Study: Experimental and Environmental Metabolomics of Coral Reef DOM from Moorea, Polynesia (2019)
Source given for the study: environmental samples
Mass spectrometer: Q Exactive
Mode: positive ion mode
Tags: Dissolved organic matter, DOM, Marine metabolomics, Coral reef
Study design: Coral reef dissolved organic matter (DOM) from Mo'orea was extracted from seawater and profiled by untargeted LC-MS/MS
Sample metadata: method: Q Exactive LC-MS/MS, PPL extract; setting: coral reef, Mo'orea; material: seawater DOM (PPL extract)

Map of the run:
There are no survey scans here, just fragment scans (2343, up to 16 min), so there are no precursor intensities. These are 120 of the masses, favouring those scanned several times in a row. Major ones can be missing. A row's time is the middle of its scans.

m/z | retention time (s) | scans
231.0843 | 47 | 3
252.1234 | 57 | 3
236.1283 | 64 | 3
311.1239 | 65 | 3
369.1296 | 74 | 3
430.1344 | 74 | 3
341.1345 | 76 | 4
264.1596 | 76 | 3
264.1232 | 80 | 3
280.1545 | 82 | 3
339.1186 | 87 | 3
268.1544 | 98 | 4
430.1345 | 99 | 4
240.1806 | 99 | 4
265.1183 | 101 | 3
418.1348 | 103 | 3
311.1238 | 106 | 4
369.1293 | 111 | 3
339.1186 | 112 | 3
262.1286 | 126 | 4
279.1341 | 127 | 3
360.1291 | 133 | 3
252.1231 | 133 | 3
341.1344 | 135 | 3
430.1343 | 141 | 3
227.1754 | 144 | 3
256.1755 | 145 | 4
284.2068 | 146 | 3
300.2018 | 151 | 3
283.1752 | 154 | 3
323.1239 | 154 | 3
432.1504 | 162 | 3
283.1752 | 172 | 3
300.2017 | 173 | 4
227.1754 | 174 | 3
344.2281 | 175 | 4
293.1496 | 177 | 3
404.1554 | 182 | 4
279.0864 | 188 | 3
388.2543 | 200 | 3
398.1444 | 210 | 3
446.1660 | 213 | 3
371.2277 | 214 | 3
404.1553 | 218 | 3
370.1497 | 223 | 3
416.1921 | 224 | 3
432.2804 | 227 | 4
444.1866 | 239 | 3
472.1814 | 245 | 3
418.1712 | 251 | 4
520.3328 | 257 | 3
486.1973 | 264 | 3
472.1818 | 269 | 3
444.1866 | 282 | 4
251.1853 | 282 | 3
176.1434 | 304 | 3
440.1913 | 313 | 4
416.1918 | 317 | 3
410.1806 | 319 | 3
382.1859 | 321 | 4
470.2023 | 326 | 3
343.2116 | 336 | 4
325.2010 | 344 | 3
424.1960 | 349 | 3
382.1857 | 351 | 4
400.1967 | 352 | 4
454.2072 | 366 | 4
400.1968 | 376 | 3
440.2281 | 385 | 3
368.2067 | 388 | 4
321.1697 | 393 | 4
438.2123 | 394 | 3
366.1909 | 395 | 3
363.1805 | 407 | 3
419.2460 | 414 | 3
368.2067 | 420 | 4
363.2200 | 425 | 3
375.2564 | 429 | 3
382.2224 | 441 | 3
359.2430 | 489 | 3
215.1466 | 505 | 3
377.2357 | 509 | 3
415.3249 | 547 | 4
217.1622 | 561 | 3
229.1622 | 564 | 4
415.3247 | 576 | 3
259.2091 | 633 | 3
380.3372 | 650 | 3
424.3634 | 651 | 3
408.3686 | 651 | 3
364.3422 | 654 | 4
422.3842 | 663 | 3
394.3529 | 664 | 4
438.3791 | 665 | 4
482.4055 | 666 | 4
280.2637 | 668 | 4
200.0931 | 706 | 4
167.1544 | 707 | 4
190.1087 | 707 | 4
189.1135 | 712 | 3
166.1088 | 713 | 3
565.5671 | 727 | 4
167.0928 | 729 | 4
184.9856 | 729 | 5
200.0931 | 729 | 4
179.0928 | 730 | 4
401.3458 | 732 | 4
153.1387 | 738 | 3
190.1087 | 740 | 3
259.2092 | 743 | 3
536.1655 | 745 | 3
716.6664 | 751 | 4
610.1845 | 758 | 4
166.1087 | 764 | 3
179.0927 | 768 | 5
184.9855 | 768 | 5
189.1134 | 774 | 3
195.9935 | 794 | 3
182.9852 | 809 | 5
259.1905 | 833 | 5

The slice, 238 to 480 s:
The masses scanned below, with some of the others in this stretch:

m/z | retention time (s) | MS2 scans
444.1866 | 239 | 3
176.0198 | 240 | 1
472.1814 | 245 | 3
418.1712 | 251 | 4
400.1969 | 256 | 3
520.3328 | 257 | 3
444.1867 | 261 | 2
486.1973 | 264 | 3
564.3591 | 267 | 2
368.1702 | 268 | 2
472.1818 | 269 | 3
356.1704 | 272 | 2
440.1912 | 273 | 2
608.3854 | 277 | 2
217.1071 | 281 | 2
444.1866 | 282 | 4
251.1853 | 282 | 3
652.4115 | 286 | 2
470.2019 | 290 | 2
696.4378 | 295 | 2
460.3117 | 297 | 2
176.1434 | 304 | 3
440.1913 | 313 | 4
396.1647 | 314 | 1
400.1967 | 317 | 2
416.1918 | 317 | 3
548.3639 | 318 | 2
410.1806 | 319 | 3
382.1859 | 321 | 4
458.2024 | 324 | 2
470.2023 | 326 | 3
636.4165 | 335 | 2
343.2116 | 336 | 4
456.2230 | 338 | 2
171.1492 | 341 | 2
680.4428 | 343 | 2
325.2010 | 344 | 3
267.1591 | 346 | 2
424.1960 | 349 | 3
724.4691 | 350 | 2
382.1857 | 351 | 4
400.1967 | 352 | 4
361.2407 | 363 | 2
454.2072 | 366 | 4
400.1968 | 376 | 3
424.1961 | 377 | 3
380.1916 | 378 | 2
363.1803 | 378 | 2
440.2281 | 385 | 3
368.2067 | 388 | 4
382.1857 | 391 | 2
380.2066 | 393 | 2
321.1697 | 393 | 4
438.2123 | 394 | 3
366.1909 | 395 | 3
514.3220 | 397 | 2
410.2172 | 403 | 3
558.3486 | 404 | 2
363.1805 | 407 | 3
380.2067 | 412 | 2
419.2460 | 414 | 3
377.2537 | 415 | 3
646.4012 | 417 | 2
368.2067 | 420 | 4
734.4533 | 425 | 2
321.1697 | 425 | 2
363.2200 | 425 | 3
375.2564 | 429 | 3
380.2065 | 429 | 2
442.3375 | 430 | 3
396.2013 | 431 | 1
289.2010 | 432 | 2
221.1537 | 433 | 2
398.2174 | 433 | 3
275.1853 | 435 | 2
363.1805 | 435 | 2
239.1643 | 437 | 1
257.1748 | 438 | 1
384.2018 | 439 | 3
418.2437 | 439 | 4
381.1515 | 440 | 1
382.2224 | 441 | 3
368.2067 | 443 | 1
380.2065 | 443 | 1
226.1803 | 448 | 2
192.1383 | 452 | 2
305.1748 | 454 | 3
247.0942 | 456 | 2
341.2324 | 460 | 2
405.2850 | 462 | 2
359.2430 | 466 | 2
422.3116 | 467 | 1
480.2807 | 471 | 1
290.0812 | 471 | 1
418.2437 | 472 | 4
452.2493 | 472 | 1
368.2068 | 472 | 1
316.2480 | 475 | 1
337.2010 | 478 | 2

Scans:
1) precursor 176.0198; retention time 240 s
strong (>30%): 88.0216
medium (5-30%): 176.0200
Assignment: The ion is C6H10NOS2+. This scan alone may not settle the call. Confidence 0.93.
Ranked candidates for C6H11NO2S2 [M+H-H2O]+: 3-(dimethylcarbamothioylsulfanyl)propanoic acid, CN(C)C(=S)SCCC(=O)O, p=0.24; something else, p=0.76
Peaks: 88.0216 C3H6NS+ (loss of C3H4OS); 176.0200 C6H10NOS2+ (precursor)

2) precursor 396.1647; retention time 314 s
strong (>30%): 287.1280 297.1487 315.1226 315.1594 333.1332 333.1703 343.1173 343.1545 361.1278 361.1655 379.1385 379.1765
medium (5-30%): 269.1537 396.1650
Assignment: C19H26NO8+; most likely C19H22O8 as [M+NH4]+. No structure assigned. Confidence 0.89.
Peaks: 269.1537 C18H21O2+; 287.1280 C17H19O4+; 315.1226 C18H19O5+; 333.1332 C18H21O6+ (loss of CH5NO2); 343.1173 C19H19O6+ (loss of 2 H2O + NH3); 361.1278 C19H21O7+ (loss of H2O + NH3); 379.1385 C19H23O8+ (loss of NH3); 396.1650 C19H26NO8+ (precursor)

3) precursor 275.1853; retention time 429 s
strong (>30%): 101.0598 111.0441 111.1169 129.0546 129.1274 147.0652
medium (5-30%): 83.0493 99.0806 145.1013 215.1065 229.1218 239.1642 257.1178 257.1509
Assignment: C14H27O5+; most likely C14H26O5 as [M+H]+. No structure assigned. Confidence 0.99.
Peaks: 83.0493 C5H7O+; 99.0806 C6H11O+; 101.0598 C5H9O2+; 111.0441 C6H7O2+; 111.1169 C8H15+; 129.0546 C6H9O3+; 129.1274 C8H17O+; 145.1013 C11H13+; 147.0652 C6H11O4+; 239.1642 C14H23O3+ (loss of 2 H2O)

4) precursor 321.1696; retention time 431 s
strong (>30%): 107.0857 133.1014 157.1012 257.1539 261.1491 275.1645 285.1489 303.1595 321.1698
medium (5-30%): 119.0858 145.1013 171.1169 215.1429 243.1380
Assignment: The ion is C18H25O5+. Confidence 1.00.
Peaks: 107.0857 C8H11+; 119.0858 C9H11+; 133.1014 C10H13+; 145.1013 C11H13+; 157.1012 C12H13+; 171.1169 C13H15+; 215.1429 C15H19O+; 243.1380 C16H19O2+ (loss of C2H6O3); 257.1539 C17H21O2+ (loss of CH2O2 + H2O); 261.1491 C16H21O3+ (loss of C2H4O2); 275.1645 C17H23O3+ (loss of CH2O2); 285.1489 C18H21O3+ (loss of 2 H2O); 303.1595 C18H23O4+ (loss of H2O); 321.1698 C18H25O5+ (precursor)

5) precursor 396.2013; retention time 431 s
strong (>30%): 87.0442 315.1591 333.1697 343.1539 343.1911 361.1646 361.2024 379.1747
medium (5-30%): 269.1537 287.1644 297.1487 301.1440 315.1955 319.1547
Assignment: C20H30NO7+; most likely C20H26O7 as [M+NH4]+. No structure assigned. Confidence 0.93.
Peaks: 87.0442 C4H7O2+; 269.1537 C18H21O2+; 287.1644 C18H23O3+; 297.1487 C19H21O3+; 301.1440 C18H21O4+; 315.1591 C19H23O4+; 319.1547 C18H23O5+ (loss of C2H7NO2); 333.1697 C19H25O5+ (loss of CH5NO2); 343.1539 C20H23O5+ (loss of 2 H2O + NH3); 361.1646 C20H25O6+ (loss of H2O + NH3); 379.1747 C20H27O7+ (loss of NH3)

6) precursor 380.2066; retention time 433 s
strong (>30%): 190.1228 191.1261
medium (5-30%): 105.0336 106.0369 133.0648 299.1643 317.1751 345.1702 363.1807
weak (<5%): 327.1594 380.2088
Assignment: The ion is C20H30NO6+. Confidence 0.91.
Peaks: 105.0336 C7H5O+; 133.0648 C9H9O+; 190.1228 C12H16NO+; 299.1643 C19H23O3+; 317.1751 C19H25O4+ (loss of CH5NO2); 327.1594 C20H23O4+ (loss of 2 H2O + NH3); 345.1702 C20H25O5+ (loss of H2O + NH3); 363.1807 C20H27O6+ (loss of NH3); 380.2088 C20H30NO6+ (precursor)

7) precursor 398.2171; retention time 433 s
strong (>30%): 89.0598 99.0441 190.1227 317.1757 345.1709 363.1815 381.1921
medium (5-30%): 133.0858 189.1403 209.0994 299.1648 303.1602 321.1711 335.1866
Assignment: The ion is C20H32NO7+. Confidence 1.00.
Peaks: 89.0598 C4H9O2+; 99.0441 C5H7O2+; 133.0858 C6H13O3+; 190.1227 C12H16NO+; 299.1648 C19H23O3+; 303.1602 C18H23O4+; 317.1757 C19H25O4+; 363.1815 C20H27O6+ (loss of H2O + NH3); 381.1921 C20H29O7+ (loss of NH3)

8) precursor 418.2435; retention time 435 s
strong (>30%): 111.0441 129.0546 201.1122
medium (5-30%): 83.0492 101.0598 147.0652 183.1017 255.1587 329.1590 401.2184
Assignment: The ion is C20H36NO8+. Confidence 1.00.
Peaks: 83.0492 C5H7O+; 101.0598 C5H9O2+; 111.0441 C6H7O2+; 129.0546 C6H9O3+; 147.0652 C6H11O4+; 183.1017 C10H15O3+; 201.1122 C10H17O4+; 255.1587 C14H23O4+; 329.1590 C16H25O7+ (loss of C4H11NO); 401.2184 C20H33O8+ (loss of NH3)

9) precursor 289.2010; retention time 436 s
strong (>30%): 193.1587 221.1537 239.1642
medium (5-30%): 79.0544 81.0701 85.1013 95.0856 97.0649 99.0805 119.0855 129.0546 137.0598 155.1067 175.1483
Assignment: C15H29O5+; most likely C15H28O5 as [M+H]+. No structure assigned. Confidence 1.00.
Peaks: 79.0544 C6H7+; 81.0701 C6H9+; 85.1013 C6H13+; 95.0856 C7H11+; 97.0649 C6H9O+; 99.0805 C6H11O+; 119.0855 C9H11+; 129.0546 C6H9O3+; 137.0598 C8H9O2+; 155.1067 C9H15O2+; 175.1483 C13H19+; 193.1587 C13H21O+; 221.1537 C14H21O2+; 239.1642 C14H23O3+

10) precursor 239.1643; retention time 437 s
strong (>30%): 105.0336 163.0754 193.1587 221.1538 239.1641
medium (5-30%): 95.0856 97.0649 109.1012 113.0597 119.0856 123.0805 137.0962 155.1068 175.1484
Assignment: The ion is C14H23O3+. Confidence 1.00.
Peaks: 95.0856 C7H11+; 97.0649 C6H9O+; 105.0336 C7H5O+; 109.1012 C8H13+; 113.0597 C6H9O2+; 119.0856 C9H11+; 123.0805 C8H11O+; 137.0962 C9H13O+; 155.1068 C9H15O2+ (loss of C5H8O); 175.1484 C13H19+ (loss of CH2O2 + H2O); 193.1587 C13H21O+ (loss of CH2O2); 221.1538 C14H21O2+ (loss of H2O); 239.1641 C14H23O3+ (precursor)

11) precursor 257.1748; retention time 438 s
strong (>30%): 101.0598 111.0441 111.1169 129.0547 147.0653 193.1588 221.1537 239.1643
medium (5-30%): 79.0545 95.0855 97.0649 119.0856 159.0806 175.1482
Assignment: The ion is C14H25O4+. Confidence 1.00.
Peaks: 79.0545 C6H7+; 95.0855 C7H11+; 97.0649 C6H9O+; 101.0598 C5H9O2+; 111.0441 C6H7O2+; 111.1169 C8H15+; 119.0856 C9H11+; 129.0547 C6H9O3+; 147.0653 C6H11O4+; 159.0806 C11H11O+; 175.1482 C13H19+; 193.1588 C13H21O+ (loss of CH2O2 + H2O); 221.1537 C14H21O2+ (loss of 2 H2O); 239.1643 C14H23O3+ (loss of H2O)

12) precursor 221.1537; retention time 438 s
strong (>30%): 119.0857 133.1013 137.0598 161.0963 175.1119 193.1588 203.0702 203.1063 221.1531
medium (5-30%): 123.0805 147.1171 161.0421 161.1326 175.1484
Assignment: The ion is C14H21O2+. Confidence 1.00.
Peaks: 119.0857 C9H11+; 123.0805 C8H11O+ (loss of C6H10O); 133.1013 C10H13+ (loss of C4H8O2); 137.0598 C8H9O2+ (loss of C6H12); 147.1171 C11H15+ (loss of C3H6O2); 161.0963 C11H13O+ (loss of C3H8O); 161.1326 C12H17+ (loss of C2H4O2); 175.1119 C12H15O+ (loss of C2H6O); 175.1484 C13H19+ (loss of CH2O2); 193.1588 C13H21O+ (loss of CO); 221.1531 C14H21O2+ (precursor)

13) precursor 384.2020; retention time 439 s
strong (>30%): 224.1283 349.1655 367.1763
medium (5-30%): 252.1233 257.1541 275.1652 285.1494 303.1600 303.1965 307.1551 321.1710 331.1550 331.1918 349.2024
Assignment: The ion is C19H30NO7+. Confidence 1.00.
Peaks: 224.1283 C12H18NO3+; 252.1233 C13H18NO4+; 257.1541 C17H21O2+; 275.1652 C17H23O3+; 285.1494 C18H21O3+; 303.1600 C18H23O4+; 307.1551 C17H23O5+ (loss of C2H7NO2); 331.1550 C19H23O5+ (loss of 2 H2O + NH3); 349.1655 C19H25O6+ (loss of H2O + NH3); 367.1763 C19H27O7+ (loss of NH3)

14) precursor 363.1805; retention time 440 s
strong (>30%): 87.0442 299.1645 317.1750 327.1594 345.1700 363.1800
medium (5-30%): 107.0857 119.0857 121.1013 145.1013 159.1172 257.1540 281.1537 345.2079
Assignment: The ion is C20H27O6+. Confidence 1.00.
Peaks: 87.0442 C4H7O2+; 107.0857 C8H11+; 119.0857 C9H11+; 121.1013 C9H13+; 145.1013 C11H13+; 159.1172 C12H15+; 257.1540 C17H21O2+; 281.1537 C19H21O2+; 299.1645 C19H23O3+ (loss of CH2O2 + H2O); 317.1750 C19H25O4+ (loss of CH2O2); 327.1594 C20H23O4+ (loss of 2 H2O); 345.1700 C20H25O5+ (loss of H2O); 363.1800 C20H27O6+ (precursor)

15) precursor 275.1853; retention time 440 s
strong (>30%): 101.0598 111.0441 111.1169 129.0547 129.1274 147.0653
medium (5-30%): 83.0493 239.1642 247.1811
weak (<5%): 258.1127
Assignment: C14H27O5+; most likely C14H26O5 as [M+H]+. No structure assigned. Confidence 0.99.
Peaks: 83.0493 C5H7O+; 101.0598 C5H9O2+; 111.0441 C6H7O2+; 111.1169 C8H15+; 129.0547 C6H9O3+; 129.1274 C8H17O+; 147.0653 C6H11O4+; 239.1642 C14H23O3+ (loss of 2 H2O)

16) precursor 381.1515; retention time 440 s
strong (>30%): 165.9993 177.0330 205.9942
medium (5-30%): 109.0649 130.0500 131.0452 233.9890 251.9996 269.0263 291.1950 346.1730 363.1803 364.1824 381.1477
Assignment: Tentative composition C15H29N2O5S2+. Confidence 0.61.
Peaks: 109.0649 C7H9O+; 130.0500 C5H8NO3+; 131.0452 C4H7N2O3+; 165.9993 C4H8NO2S2+; 205.9942 C6H8NO3S2+; 251.9996 C7H10NO5S2+; 269.0263 C7H13N2O5S2+; 381.1477 C15H29N2O5S2+ (precursor)

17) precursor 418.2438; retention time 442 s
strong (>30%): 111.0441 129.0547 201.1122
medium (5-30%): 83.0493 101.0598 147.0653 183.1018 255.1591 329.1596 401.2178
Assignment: The ion is C20H36NO8+. Confidence 1.00.
Peaks: 83.0493 C5H7O+; 101.0598 C5H9O2+; 111.0441 C6H7O2+; 129.0547 C6H9O3+; 147.0653 C6H11O4+; 183.1018 C10H15O3+; 201.1122 C10H17O4+; 255.1591 C14H23O4+; 329.1596 C16H25O7+ (loss of C4H11NO); 401.2178 C20H33O8+ (loss of NH3)

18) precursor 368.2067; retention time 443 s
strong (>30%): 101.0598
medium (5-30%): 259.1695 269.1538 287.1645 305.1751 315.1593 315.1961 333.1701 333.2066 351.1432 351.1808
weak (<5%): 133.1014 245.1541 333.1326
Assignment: C19H30NO6+; most likely C19H26O6 as [M+NH4]+. No structure assigned. Confidence 0.92.
Peaks: 101.0598 C5H9O2+; 133.1014 C10H13+; 245.1541 C16H21O2+; 259.1695 C17H23O2+; 269.1538 C18H21O2+; 287.1645 C18H23O3+; 305.1751 C18H25O4+ (loss of CH5NO2); 315.1593 C19H23O4+ (loss of 2 H2O + NH3); 333.1701 C19H25O5+ (loss of H2O + NH3); 351.1808 C19H27O6+ (loss of NH3)

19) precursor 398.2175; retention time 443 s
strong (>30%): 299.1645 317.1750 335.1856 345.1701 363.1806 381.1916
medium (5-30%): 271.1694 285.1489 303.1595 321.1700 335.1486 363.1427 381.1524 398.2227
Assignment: C20H32NO7+; most likely C20H28O7 as [M+NH4]+. No structure assigned. Confidence 0.98.
Peaks: 271.1694 C18H23O2+; 285.1489 C18H21O3+; 299.1645 C19H23O3+; 303.1595 C18H23O4+; 317.1750 C19H25O4+; 321.1700 C18H25O5+ (loss of C2H7NO2); 335.1486 C18H23O6+; 335.1856 C19H27O5+ (loss of CH5NO2); 345.1701 C20H25O5+ (loss of 2 H2O + NH3); 363.1806 C20H27O6+ (loss of H2O + NH3); 381.1916 C20H29O7+ (loss of NH3)

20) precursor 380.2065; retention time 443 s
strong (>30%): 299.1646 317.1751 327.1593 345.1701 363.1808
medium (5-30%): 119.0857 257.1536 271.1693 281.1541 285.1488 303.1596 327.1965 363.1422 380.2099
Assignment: C20H30NO6+; most likely C20H26O6 as [M+NH4]+. No structure assigned. Confidence 0.98.
Peaks: 119.0857 C9H11+; 257.1536 C17H21O2+; 271.1693 C18H23O2+; 281.1541 C19H21O2+; 285.1488 C18H21O3+; 299.1646 C19H23O3+; 303.1596 C18H23O4+ (loss of C2H7NO2); 317.1751 C19H25O4+ (loss of CH5NO2); 327.1593 C20H23O4+ (loss of 2 H2O + NH3); 345.1701 C20H25O5+ (loss of H2O + NH3); 363.1808 C20H27O6+ (loss of NH3); 380.2099 C20H30NO6+ (precursor)

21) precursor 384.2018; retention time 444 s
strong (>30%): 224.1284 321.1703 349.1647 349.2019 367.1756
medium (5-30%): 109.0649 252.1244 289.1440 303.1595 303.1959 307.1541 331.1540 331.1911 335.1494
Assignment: The ion is C19H30NO7+. Confidence 1.00.
Peaks: 109.0649 C7H9O+; 224.1284 C12H18NO3+; 289.1440 C17H21O4+; 303.1595 C18H23O4+; 307.1541 C17H23O5+ (loss of C2H7NO2); 321.1703 C18H25O5+ (loss of CH5NO2); 331.1540 C19H23O5+ (loss of 2 H2O + NH3); 335.1494 C18H23O6+; 349.1647 C19H25O6+ (loss of H2O + NH3); 367.1756 C19H27O7+ (loss of NH3)

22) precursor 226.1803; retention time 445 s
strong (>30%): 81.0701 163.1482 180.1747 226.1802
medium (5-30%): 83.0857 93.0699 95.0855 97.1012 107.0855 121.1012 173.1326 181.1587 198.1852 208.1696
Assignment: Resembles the [M+H-H2O]+ spectrum of Brassylic acid (O=C(O)CCCCCCCCCCCC(=O)O, m/z 227.1642); the precursor differs by +HN -O. (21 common, 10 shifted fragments) Ion formula C13H24NO2+. Most simply O replaced by NH (such as acid to amide), position undetermined. Treat the relationship as a lead only.
Peaks: 81.0701 C6H9+; 83.0857 C6H11+; 93.0699 C7H9+; 95.0855 C7H11+; 97.1012 C7H13+; 107.0855 C8H11+; 121.1012 C9H13+; 163.1482 C12H19+ (loss of CH5NO2); 173.1326 C13H17+ (loss of 2 H2O + NH3); 180.1747 C12H22N+ (loss of CH2O2); 181.1587 C12H21O+ (loss of CH3NO); 208.1696 C13H22NO+ (loss of H2O); 226.1802 C13H24NO2+ (precursor)

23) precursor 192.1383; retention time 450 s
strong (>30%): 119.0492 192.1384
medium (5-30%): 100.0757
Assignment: DEET, CCN(CC)C(=O)c1cccc(C)c1; C12H17NO, [M+H]+. No standard was run. Confidence 0.94. Class: Benzene and substituted derivatives.
Ranked candidates for C12H17NO [M+H]+: DEET, CCN(CC)C(=O)c1cccc(C)c1, p=0.94; something else, p=0.06
Peaks: 100.0757 C5H10NO+ from *C(=O)N(CC)CC; 119.0492 C8H7O+ from *C(=O)c1cccc(C)c1; 192.1384 C12H18NO+ (precursor)

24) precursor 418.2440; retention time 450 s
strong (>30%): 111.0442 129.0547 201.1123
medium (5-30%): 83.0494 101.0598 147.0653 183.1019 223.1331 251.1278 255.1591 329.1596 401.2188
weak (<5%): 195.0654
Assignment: The ion is C20H36NO8+. Confidence 1.00.
Peaks: 83.0494 C5H7O+; 101.0598 C5H9O2+; 111.0442 C6H7O2+; 129.0547 C6H9O3+; 147.0653 C6H11O4+; 183.1019 C10H15O3+; 195.0654 C10H11O4+; 201.1123 C10H17O4+; 223.1331 C13H19O3+; 255.1591 C14H23O4+; 329.1596 C16H25O7+ (loss of C4H11NO)

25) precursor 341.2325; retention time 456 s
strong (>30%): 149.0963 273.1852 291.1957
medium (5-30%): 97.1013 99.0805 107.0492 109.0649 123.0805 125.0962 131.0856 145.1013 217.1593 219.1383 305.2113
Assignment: C19H33O5+; most likely C19H32O5 as [M+H]+. No structure assigned. Confidence 0.97.
Peaks: 97.1013 C7H13+; 99.0805 C6H11O+; 107.0492 C7H7O+; 109.0649 C7H9O+; 123.0805 C8H11O+; 125.0962 C8H13O+; 131.0856 C10H11+; 145.1013 C11H13+; 149.0963 C10H13O+; 273.1852 C18H25O2+; 291.1957 C18H27O3+; 305.2113 C19H29O3+ (loss of 2 H2O)

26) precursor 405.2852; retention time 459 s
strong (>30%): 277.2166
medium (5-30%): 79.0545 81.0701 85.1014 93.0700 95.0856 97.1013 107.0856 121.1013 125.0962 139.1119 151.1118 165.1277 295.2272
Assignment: C21H41O7+; most likely C21H40O7 as [M+H]+. No structure assigned. Confidence 0.81.
Peaks: 79.0545 C6H7+; 81.0701 C6H9+; 85.1014 C6H13+; 93.0700 C7H9+; 95.0856 C7H11+; 97.1013 C7H13+; 107.0856 C8H11+; 121.1013 C9H13+; 125.0962 C8H13O+; 139.1119 C9H15O+; 151.1118 C10H15O+; 165.1277 C11H17O+; 277.2166 C18H29O2+; 295.2272 C18H31O3+

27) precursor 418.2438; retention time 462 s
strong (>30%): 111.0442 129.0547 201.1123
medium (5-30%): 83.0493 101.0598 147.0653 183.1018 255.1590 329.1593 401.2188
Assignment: The ion is C20H36NO8+. Confidence 1.00.
Peaks: 83.0493 C5H7O+; 101.0598 C5H9O2+; 111.0442 C6H7O2+; 129.0547 C6H9O3+; 147.0653 C6H11O4+; 183.1018 C10H15O3+; 201.1123 C10H17O4+; 255.1590 C14H23O4+; 329.1593 C16H25O7+ (loss of C4H11NO)

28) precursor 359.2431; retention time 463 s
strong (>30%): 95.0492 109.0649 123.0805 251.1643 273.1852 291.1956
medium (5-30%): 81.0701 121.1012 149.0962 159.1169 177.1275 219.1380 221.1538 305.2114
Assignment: C19H35O6+; most likely C19H34O6 as [M+H]+. No structure assigned. Confidence 0.97. Class: Fatty Acyls.
Peaks: 81.0701 C6H9+; 95.0492 C6H7O+; 109.0649 C7H9O+; 121.1012 C9H13+; 123.0805 C8H11O+; 149.0962 C10H13O+; 159.1169 C12H15+; 177.1275 C12H17O+; 273.1852 C18H25O2+; 291.1956 C18H27O3+; 305.2114 C19H29O3+ (loss of 3 H2O)

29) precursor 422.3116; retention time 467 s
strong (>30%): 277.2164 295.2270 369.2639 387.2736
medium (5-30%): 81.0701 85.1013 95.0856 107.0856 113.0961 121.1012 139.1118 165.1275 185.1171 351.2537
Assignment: Elutes with scan 26, and the two masses fit one molecule, C21H40O7, as [M+H]+ there and [M+NH4]+ here. Tentatively the lipid MG 18:1;O3 (C21H40O7, [M+NH4]+). Confidence 0.51.
Peaks: 81.0701 C6H9+; 85.1013 C6H13+; 95.0856 C7H11+; 107.0856 C8H11+; 113.0961 C7H13O+; 121.1012 C9H13+; 139.1118 C9H15O+; 165.1275 C11H17O+; 185.1171 C10H17O3+; 277.2164 C18H29O2+; 295.2270 C18H31O3+; 351.2537 C21H35O4+; 369.2639 C21H37O5+ (loss of 2 H2O + NH3); 387.2736 C21H39O6+ (loss of H2O + NH3)

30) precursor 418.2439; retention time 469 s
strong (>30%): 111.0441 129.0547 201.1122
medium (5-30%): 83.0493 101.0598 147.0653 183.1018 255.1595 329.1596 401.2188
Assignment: The ion is C20H36NO8+. Confidence 1.00.
Peaks: 83.0493 C5H7O+; 101.0598 C5H9O2+; 111.0441 C6H7O2+; 129.0547 C6H9O3+; 147.0653 C6H11O4+; 183.1018 C10H15O3+; 201.1122 C10H17O4+; 255.1595 C14H23O4+; 329.1596 C16H25O7+ (loss of C4H11NO)

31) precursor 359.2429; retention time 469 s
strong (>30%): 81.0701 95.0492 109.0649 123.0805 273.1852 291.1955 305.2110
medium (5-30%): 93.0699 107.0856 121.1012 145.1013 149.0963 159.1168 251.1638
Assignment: C19H35O6+; most likely C19H34O6 as [M+H]+. No structure assigned. Confidence 0.97. Class: Fatty Acyls.
Peaks: 81.0701 C6H9+; 93.0699 C7H9+; 95.0492 C6H7O+; 107.0856 C8H11+; 109.0649 C7H9O+; 121.1012 C9H13+; 123.0805 C8H11O+; 145.1013 C11H13+; 149.0963 C10H13O+; 159.1168 C12H15+; 273.1852 C18H25O2+; 291.1955 C18H27O3+; 305.2110 C19H29O3+ (loss of 3 H2O)

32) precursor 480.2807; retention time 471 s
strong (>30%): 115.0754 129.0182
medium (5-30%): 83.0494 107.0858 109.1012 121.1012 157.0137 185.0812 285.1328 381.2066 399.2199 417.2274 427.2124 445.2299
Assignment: C22H42NO10+; most likely C22H38O10 as [M+NH4]+. No structure assigned. Confidence 0.82.
Peaks: 83.0494 C5H7O+; 107.0858 C8H11+; 109.1012 C8H13+; 115.0754 C6H11O2+; 121.1012 C9H13+; 129.0182 C5H5O4+; 157.0137 C6H5O5+; 185.0812 C9H13O4+

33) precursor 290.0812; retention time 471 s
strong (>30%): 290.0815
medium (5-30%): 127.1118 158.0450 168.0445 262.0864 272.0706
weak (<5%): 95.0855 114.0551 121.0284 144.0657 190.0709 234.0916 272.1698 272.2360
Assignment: Losses from the precursor: H2O to 272.0706, CO to 262.0864. Fragments with one fitting formula: 158.0450 C6H8NO4+, 144.0657 C6H10NO3+, 127.1118 C8H15O+, 114.0551 C5H8NO2+, 95.0855 C7H11+. No confident formula. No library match.

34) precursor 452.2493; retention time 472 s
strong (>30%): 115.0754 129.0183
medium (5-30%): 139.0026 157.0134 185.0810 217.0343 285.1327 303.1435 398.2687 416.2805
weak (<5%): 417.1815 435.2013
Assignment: C20H38NO10+; most likely C20H34O10 as [M+NH4]+. No structure assigned. Confidence 0.95. Class: Carboxylic acids and derivatives.
Peaks: 115.0754 C6H11O2+; 129.0183 C5H5O4+; 157.0134 C6H5O5+; 185.0810 C9H13O4+; 217.0343 C8H9O7+; 303.1435 C14H23O7+

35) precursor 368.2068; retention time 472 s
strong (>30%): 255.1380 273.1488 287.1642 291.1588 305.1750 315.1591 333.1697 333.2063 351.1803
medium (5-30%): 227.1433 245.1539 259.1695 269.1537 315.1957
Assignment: C19H30NO6+; most likely C19H26O6 as [M+NH4]+. No structure assigned. Confidence 0.97.
Peaks: 227.1433 C16H19O+; 245.1539 C16H21O2+; 255.1380 C17H19O2+; 259.1695 C17H23O2+; 269.1537 C18H21O2+; 273.1488 C17H21O3+; 287.1642 C18H23O3+; 291.1588 C17H23O4+ (loss of C2H7NO2); 305.1750 C18H25O4+ (loss of CH5NO2); 315.1591 C19H23O4+ (loss of 2 H2O + NH3); 333.1697 C19H25O5+ (loss of H2O + NH3); 351.1803 C19H27O6+ (loss of NH3)

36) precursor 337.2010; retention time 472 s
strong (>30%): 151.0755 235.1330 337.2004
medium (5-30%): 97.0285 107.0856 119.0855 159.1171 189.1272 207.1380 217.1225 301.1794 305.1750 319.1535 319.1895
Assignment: The ion is C19H29O5+. Confidence 1.00.
Peaks: 97.0285 C5H5O2+; 107.0856 C8H11+; 119.0855 C9H11+; 151.0755 C9H11O2+; 159.1171 C12H15+; 189.1272 C13H17O+; 207.1380 C13H19O2+; 217.1225 C14H17O2+; 235.1330 C14H19O3+; 301.1794 C19H25O3+ (loss of 2 H2O); 305.1750 C18H25O4+ (loss of CH4O); 337.2004 C19H29O5+ (precursor)

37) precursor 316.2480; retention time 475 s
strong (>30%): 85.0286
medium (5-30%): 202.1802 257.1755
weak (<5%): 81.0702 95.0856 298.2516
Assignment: Level 3: CAR 10:0 | C17H33NO4 | [M+H]+.
Peaks: 81.0702 C6H9+; 85.0286 C4H5O2+; 95.0856 C7H11+; 202.1802 C11H24NO2+; 257.1755 C14H25O4+ (loss of C3H9N)

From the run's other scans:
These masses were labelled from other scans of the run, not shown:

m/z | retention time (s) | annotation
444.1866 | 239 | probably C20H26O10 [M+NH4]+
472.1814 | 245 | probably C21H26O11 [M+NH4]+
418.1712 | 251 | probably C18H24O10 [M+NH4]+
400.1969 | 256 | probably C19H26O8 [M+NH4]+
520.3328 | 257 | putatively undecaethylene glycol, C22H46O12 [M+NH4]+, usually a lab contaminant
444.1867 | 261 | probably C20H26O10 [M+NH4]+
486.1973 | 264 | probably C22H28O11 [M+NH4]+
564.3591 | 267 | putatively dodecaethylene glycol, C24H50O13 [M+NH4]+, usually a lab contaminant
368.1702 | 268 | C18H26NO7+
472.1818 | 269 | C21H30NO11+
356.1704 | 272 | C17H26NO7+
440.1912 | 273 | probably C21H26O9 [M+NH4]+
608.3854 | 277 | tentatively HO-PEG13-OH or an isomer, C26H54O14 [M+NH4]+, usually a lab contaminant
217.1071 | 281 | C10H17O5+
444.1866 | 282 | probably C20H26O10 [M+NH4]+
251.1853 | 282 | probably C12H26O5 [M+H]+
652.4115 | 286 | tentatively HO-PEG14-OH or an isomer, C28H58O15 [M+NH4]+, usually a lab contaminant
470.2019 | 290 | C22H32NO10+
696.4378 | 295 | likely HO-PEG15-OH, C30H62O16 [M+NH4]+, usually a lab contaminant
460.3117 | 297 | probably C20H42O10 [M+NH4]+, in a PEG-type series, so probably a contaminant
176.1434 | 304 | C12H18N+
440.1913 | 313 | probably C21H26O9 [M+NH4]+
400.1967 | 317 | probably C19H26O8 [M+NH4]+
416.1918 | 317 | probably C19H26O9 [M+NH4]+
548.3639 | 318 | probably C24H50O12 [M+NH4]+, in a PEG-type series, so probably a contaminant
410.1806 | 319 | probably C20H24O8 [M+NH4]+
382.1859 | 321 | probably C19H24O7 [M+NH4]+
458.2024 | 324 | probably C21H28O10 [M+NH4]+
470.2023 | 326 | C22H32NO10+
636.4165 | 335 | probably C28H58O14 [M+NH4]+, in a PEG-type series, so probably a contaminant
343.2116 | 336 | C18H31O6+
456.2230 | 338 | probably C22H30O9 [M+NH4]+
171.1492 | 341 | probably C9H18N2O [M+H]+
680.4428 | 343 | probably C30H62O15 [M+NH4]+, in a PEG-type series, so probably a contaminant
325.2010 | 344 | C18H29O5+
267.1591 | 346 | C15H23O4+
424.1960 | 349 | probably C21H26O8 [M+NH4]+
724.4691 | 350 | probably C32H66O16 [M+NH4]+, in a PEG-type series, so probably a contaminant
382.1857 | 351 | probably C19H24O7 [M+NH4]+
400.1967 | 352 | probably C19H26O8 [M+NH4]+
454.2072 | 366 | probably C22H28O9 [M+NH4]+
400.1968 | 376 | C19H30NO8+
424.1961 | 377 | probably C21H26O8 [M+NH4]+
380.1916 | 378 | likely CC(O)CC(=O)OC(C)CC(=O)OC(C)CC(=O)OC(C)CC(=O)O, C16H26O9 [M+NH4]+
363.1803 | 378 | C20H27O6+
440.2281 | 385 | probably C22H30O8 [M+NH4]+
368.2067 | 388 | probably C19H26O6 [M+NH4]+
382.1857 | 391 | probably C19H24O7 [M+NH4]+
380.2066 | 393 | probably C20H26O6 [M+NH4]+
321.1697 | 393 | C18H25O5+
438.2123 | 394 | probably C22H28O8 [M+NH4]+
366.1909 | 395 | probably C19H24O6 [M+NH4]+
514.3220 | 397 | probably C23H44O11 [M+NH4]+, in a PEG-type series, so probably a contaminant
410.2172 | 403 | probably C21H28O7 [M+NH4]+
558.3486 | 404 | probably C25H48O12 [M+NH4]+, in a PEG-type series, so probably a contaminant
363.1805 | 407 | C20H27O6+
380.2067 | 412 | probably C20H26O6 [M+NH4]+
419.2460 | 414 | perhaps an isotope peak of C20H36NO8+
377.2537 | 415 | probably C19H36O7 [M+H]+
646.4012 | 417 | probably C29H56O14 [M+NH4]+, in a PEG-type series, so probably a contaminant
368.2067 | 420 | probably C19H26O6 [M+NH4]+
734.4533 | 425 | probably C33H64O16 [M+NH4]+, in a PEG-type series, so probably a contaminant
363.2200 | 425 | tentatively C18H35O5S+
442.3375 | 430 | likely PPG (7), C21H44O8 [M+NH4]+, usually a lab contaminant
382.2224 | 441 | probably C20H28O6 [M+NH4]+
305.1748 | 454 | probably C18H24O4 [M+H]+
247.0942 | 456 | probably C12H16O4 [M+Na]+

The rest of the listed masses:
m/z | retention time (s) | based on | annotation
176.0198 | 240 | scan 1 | probably C6H10NOS2+
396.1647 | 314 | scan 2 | probably C19H22O8 [M+NH4]+
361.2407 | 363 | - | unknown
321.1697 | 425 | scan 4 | C18H25O5+
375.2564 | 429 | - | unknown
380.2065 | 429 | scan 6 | C20H30NO6+
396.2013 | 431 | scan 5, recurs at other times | probably C20H26O7 [M+NH4]+ (perhaps background, or a peak's tail)
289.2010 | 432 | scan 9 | probably C15H28O5 [M+H]+
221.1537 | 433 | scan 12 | C14H21O2+
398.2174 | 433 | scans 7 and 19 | probably C20H28O7 [M+NH4]+
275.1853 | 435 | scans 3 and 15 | probably C14H26O5 [M+H]+
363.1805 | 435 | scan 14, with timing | probably [M+H-H2O]+ of the molecule that gives 398.2174 (C20H28O7)
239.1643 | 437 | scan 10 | C14H23O3+
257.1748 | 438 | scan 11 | C14H25O4+
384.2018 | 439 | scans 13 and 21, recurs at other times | C19H30NO7+ (perhaps background, or a peak's tail)
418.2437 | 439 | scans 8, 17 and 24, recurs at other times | C20H36NO8+ (perhaps background, or a peak's tail)
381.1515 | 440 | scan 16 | tentatively C15H29N2O5S2+
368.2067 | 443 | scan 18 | probably C19H26O6 [M+NH4]+
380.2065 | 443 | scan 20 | probably C20H26O6 [M+NH4]+
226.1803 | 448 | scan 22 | C13H24NO2+
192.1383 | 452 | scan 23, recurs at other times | DEET, C12H17NO [M+H]+ (perhaps background, or a peak's tail)
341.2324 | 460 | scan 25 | probably C19H32O5 [M+H]+
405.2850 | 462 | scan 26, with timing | probably [M+H]+ of the molecule that gives 422.3116 (tentatively MG 18:1;O3)
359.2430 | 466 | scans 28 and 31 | probably C19H34O6 [M+H]+
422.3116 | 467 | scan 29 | tentatively MG 18:1;O3, C21H40O7 [M+NH4]+
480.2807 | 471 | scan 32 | probably C22H38O10 [M+NH4]+
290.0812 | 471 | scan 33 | unknown
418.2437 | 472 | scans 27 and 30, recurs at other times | C20H36NO8+ (perhaps background, or a peak's tail)
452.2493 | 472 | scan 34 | probably C20H34O10 [M+NH4]+
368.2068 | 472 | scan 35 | probably C19H26O6 [M+NH4]+
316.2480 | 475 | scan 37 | CAR 10:0, C17H33NO4 [M+H]+
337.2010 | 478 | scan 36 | C19H29O5+

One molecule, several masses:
- At 433 s, 2 masses probably come from one molecule, C20H28O7: 398.2174 [M+NH4]+ and 363.1805 [M+H-H2O]+.
- At 467 s, 2 masses probably come from one molecule, tentatively MG 18:1;O3 (C21H40O7): 422.3116 [M+NH4]+ and 405.2850 [M+H]+.